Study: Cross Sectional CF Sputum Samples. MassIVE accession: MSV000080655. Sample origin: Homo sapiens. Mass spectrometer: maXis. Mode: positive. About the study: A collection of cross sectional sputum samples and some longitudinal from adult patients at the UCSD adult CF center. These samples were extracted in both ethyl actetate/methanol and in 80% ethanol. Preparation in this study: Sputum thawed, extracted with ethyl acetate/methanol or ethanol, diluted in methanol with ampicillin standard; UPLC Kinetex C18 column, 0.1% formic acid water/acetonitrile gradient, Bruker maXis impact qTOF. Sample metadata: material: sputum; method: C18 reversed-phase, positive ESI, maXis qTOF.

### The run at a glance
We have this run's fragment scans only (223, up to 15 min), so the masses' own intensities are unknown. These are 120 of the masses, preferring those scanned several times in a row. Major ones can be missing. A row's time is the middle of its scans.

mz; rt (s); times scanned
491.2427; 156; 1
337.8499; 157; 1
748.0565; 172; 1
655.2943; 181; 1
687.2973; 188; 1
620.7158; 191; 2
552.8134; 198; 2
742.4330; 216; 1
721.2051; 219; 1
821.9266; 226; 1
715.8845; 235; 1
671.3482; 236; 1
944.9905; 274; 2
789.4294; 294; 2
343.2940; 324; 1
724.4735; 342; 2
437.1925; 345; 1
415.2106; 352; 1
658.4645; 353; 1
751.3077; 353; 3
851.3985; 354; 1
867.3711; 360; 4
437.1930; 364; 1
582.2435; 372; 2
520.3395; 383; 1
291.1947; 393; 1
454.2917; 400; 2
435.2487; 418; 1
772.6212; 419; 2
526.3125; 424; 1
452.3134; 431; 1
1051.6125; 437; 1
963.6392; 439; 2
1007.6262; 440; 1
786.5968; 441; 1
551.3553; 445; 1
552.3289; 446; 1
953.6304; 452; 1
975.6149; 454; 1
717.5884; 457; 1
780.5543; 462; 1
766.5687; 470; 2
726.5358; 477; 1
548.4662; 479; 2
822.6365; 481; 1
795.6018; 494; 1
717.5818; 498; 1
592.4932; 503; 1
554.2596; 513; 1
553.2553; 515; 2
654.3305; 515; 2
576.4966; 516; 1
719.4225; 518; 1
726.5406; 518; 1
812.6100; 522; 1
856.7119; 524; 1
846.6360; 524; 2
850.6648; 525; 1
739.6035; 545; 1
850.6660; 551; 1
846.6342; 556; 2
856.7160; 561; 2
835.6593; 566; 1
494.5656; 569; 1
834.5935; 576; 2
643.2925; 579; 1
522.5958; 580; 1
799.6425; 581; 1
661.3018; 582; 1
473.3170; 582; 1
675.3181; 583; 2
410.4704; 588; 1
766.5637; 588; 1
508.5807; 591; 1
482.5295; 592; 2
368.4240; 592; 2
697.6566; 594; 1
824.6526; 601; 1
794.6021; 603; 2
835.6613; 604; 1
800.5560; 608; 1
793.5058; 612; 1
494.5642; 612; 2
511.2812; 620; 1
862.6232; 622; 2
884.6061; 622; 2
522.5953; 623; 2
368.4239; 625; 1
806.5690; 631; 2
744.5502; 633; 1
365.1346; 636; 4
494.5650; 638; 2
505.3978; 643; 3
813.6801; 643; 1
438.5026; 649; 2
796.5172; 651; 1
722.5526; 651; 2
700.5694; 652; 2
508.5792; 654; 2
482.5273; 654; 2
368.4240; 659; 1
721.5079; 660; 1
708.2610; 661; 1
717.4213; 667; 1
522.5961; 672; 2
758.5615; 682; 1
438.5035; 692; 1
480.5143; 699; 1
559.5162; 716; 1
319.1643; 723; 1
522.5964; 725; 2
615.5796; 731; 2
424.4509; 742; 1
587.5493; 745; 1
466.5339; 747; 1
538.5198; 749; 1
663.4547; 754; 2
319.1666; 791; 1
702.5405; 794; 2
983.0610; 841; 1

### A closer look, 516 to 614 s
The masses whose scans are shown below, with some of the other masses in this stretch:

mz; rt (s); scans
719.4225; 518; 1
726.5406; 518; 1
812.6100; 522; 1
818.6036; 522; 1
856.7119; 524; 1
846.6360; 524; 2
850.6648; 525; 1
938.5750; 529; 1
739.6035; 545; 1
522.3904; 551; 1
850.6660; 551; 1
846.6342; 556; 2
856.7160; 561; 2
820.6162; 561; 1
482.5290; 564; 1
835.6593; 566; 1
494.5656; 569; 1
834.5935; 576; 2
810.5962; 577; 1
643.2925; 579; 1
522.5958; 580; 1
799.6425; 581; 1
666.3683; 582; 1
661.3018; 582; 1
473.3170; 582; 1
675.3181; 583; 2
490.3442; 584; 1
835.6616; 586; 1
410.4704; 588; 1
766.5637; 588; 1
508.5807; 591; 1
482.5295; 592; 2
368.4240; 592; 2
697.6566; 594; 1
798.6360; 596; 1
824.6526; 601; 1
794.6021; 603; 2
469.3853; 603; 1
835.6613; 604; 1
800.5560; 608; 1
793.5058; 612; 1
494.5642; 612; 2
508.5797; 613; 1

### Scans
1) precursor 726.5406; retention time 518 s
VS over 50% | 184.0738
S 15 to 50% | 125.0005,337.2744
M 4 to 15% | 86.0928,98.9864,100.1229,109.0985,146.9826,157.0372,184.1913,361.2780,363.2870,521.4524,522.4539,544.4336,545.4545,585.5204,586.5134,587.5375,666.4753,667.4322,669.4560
Tentative composition C41H77NO7P+. Confidence 0.74.
Assigned peaks:
  125.0005: C2H6O4P+
  337.2744: C21H37O3+
  361.2780: C26H35N+•
  363.2870: C23H39O3+
  522.4539: C32H60NO4+
  544.4336: C34H58NO4+
  545.4545: C35H61O4+
  585.5204: C39H69O3+
  587.5375: C39H71O3+

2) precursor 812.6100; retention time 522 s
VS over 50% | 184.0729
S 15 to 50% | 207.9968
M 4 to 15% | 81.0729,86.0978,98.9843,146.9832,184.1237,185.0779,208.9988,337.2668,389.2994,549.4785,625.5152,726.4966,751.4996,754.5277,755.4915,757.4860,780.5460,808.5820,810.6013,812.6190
A weak lead: PC 38:3, C46H86NO8P, [M+H]+. Confidence 0.57.
Assigned peaks:
  98.9843: H4O4P+
  146.9832: C4H4O4P+
  625.5152: C34H74O7P+
  812.6190: C46H87NO8P+ precursor

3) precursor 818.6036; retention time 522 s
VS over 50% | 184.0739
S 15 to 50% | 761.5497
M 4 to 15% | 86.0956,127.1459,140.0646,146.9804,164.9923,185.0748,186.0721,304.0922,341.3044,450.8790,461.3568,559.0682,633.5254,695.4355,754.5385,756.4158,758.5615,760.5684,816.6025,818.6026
Likely formula C48H84NO7P ([M+H]+, ion C48H85NO7P+). Confidence 0.74.
Assigned peaks:
  86.0956: C5H12N+
  304.0922: C12H19NO6P+
  341.3044: C21H41O3+
  760.5684: C45H79NO6P+
  761.5497: C45H78O7P+
  818.6026: C48H85NO7P+ precursor

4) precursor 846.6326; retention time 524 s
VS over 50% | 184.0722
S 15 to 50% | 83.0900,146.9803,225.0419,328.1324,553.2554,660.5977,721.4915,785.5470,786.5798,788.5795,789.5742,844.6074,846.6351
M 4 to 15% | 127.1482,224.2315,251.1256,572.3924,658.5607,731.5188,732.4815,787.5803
Tentative composition C48H90NNaO7P+. Another ion of the same compound would help confirm this.

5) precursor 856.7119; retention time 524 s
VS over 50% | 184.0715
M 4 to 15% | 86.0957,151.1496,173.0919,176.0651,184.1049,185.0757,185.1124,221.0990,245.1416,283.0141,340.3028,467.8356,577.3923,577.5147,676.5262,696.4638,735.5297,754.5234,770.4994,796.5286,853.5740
Lipid: PC O-42:2 (C50H98NO7P, [M+H]+). Sum composition; the individual chains are not resolved.
Assigned peaks:
  86.0957: C5H12N+
  676.5262: C37H75NO7P+

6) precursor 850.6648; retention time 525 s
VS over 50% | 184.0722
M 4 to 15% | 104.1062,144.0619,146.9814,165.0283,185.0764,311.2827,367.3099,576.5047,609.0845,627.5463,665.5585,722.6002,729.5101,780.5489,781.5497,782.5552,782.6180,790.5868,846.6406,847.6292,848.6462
Likely formula C50H92NO7P ([M+H]+, ion C50H93NO7P+). Confidence 0.74. Likely class: Glycerophospholipids.
Assigned peaks:
  104.1062: C5H14NO+
  627.5463: C38H76O4P+
  782.6180: C49H85NO4P+

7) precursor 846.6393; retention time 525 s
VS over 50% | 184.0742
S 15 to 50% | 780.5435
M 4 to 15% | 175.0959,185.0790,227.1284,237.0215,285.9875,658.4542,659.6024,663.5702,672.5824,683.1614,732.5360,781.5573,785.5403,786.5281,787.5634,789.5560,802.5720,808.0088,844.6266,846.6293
Losses from the precursor: C3H9N to 787.5634.

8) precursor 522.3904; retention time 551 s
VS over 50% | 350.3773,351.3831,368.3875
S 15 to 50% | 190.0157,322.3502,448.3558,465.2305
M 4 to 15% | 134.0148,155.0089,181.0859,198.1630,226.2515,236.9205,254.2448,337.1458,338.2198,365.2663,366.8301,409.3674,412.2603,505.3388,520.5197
Likely formula C27H56NO6P ([M+H]+, ion C27H57NO6P+).

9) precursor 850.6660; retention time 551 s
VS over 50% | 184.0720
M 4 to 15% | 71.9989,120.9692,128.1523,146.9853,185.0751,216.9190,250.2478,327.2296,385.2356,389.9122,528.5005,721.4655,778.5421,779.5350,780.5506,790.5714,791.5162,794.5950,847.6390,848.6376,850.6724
Likely the lipid PC O-42:5 (C50H92NO7P, [M+H]+). Confidence 0.85.
Assigned peaks:
  120.9692: C2H2O4P+
  528.5005: C32H66NO4+
  850.6724: C50H93NO7P+ precursor

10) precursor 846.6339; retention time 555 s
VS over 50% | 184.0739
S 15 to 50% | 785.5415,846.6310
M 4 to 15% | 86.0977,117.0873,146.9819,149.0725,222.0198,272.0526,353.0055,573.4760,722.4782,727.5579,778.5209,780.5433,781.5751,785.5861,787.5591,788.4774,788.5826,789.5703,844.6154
A weak lead: PC O-42:7, C50H88NO7P, [M+H]+. Confidence 0.57.
Assigned peaks:
  785.5861: C48H82O6P+
  787.5591: C47H80O7P+
  789.5703: C46H80NO7P+•
  846.6310: C50H89NO7P+ precursor

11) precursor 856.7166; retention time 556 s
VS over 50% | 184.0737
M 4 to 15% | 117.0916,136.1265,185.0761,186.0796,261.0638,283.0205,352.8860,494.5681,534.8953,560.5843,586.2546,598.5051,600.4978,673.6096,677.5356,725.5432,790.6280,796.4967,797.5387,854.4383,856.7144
A weak lead: PC O-42:2, C50H98NO7P, [M+H]+. This scan alone may not settle the call. Confidence 0.69.
Assigned peaks:
  117.0916: C6H13O2+
  494.5681: C34H72N+
  673.6096: C44H81O4+
  856.7144: C50H99NO7P+ precursor

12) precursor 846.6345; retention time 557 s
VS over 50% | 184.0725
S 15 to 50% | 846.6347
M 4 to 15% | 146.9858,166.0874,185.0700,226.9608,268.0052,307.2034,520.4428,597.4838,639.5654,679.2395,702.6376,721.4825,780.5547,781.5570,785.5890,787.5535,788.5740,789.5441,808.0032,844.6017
Tentative composition C50H89NO7P+. This scan alone may not settle the call. Confidence 0.70.
Assigned peaks:
  166.0874: C9H12NO2+
  702.6376: C45H84NO4+
  785.5890: C48H82O6P+
  846.6347: C50H89NO7P+ precursor

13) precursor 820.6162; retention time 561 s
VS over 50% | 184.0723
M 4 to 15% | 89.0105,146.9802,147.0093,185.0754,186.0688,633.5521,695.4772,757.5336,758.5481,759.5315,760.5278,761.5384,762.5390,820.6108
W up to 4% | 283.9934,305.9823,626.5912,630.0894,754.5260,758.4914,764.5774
Likely the lipid PC O-40:6 (C48H86NO7P, [M+H]+). Confidence 0.74.
Assigned peaks:
  758.5481: C45H77NO6P+
  762.5390: C44H77NO7P+

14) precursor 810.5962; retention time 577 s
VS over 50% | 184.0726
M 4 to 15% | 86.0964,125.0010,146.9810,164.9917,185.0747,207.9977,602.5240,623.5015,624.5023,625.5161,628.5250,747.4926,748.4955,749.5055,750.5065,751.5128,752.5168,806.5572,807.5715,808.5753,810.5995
Likely the lipid PC 38:4 (C46H84NO8P, [M+H]+). Confidence 0.81.
Assigned peaks:
  86.0964: C5H12N+
  602.5240: C35H73NO4P+
  623.5015: C34H72O7P+
  752.5168: C42H75NO8P+
  810.5995: C46H85NO8P+ precursor

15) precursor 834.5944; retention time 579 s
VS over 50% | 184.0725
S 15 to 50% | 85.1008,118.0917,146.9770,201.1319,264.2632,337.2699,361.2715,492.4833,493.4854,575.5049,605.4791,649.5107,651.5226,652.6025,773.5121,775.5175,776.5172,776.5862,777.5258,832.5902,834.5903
Losses from the precursor: C3H9N to 775.5175. Low-mass fragments fit 85.1008 C6H13+.

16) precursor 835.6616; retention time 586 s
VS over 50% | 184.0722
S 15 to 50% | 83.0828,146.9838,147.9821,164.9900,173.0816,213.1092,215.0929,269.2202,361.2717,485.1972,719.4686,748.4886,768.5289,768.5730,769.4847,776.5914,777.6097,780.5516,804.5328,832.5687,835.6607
Losses from the precursor: C3H9N to 776.5914.

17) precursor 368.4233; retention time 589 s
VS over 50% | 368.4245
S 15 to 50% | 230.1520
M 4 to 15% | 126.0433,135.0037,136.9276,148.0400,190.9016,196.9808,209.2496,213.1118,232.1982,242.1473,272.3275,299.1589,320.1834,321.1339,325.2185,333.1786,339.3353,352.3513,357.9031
Tentative composition C25H54N+. This scan alone may not settle the call.

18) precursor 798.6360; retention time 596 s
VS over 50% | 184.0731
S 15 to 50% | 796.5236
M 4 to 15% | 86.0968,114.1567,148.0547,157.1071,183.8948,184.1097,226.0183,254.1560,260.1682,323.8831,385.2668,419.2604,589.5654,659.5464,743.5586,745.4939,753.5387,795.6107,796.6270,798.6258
Lipid: PC O-38:3 (C46H88NO7P, [M+H]+).
Assigned peaks:
  86.0968: C5H12N+
  184.1097: C6H19NO3P+
  589.5654: C36H78O3P+

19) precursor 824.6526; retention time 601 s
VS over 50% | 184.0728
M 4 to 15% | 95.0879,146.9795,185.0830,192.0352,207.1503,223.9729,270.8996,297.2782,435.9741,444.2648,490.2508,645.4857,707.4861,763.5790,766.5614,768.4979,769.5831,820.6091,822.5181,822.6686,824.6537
Likely formula C48H90NO7P ([M+H]+, ion C48H91NO7P+). Confidence 0.74.
Assigned peaks:
  297.2782: C19H37O2+
  444.2648: C26H39NO3P+
  645.4857: C36H70O7P+
  824.6537: C48H91NO7P+ precursor

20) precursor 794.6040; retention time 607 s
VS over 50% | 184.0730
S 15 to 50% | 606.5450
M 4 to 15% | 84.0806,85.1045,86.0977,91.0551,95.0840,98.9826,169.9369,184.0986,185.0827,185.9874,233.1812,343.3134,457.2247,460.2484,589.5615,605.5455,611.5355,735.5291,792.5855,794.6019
Likely the lipid PC O-38:5 (C46H84NO7P, [M+H]+). Confidence 0.74.
Assigned peaks:
  84.0806: C5H10N+
  91.0551: C7H7+
  457.2247: C22H36NO7P+•
  460.2484: C22H39NO7P+
  606.5450: C38H72NO4+
  735.5291: C43H76O7P+
  794.6019: C46H85NO7P+ precursor

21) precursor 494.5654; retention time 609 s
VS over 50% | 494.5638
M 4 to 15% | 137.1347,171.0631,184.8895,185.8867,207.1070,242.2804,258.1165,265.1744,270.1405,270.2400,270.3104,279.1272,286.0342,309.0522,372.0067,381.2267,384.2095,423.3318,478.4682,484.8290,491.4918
Tentative composition C34H72N+.

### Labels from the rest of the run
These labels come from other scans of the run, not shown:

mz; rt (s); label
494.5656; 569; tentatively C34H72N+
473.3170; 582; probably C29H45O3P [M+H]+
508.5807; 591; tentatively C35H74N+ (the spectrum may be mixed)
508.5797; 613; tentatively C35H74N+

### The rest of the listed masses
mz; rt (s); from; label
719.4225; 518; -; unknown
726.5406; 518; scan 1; tentatively C41H77NO7P+
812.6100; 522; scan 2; tentatively PC 38:3, C46H86NO8P [M+H]+
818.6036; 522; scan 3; probably C48H84NO7P [M+H]+
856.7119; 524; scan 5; PC O-42:2, C50H98NO7P [M+H]+
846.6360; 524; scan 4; tentatively C48H90NNaO7P+
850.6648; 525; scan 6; probably C50H92NO7P [M+H]+
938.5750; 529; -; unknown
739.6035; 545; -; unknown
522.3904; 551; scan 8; probably C27H56NO6P [M+H]+
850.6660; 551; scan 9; likely PC O-42:5, C50H92NO7P [M+H]+
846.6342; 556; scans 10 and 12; tentatively PC O-42:7, C50H88NO7P [M+H]+
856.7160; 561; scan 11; tentatively PC O-42:2, C50H98NO7P [M+H]+
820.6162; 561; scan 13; likely PC O-40:6, C48H86NO7P [M+H]+
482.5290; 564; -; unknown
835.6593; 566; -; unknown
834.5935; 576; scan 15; unknown
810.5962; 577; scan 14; likely PC 38:4, C46H84NO8P [M+H]+
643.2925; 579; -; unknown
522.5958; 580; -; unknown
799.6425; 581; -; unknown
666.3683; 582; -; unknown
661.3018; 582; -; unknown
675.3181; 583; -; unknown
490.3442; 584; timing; probably [M+NH4]+ of the molecule that gives 473.3170 (C29H45O3P)
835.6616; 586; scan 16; unknown
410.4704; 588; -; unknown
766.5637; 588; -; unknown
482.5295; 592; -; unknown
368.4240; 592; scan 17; tentatively C25H54N+
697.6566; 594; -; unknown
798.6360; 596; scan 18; PC O-38:3, C46H88NO7P [M+H]+
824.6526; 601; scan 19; probably C48H90NO7P [M+H]+
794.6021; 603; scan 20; likely PC O-38:5, C46H84NO7P [M+H]+
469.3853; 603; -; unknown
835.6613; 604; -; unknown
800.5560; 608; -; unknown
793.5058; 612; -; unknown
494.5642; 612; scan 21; tentatively C34H72N+

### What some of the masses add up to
- At 582 s, 2 masses probably come from one molecule, C29H45O3P: 473.3170 [M+H]+ and 490.3442 [M+NH4]+.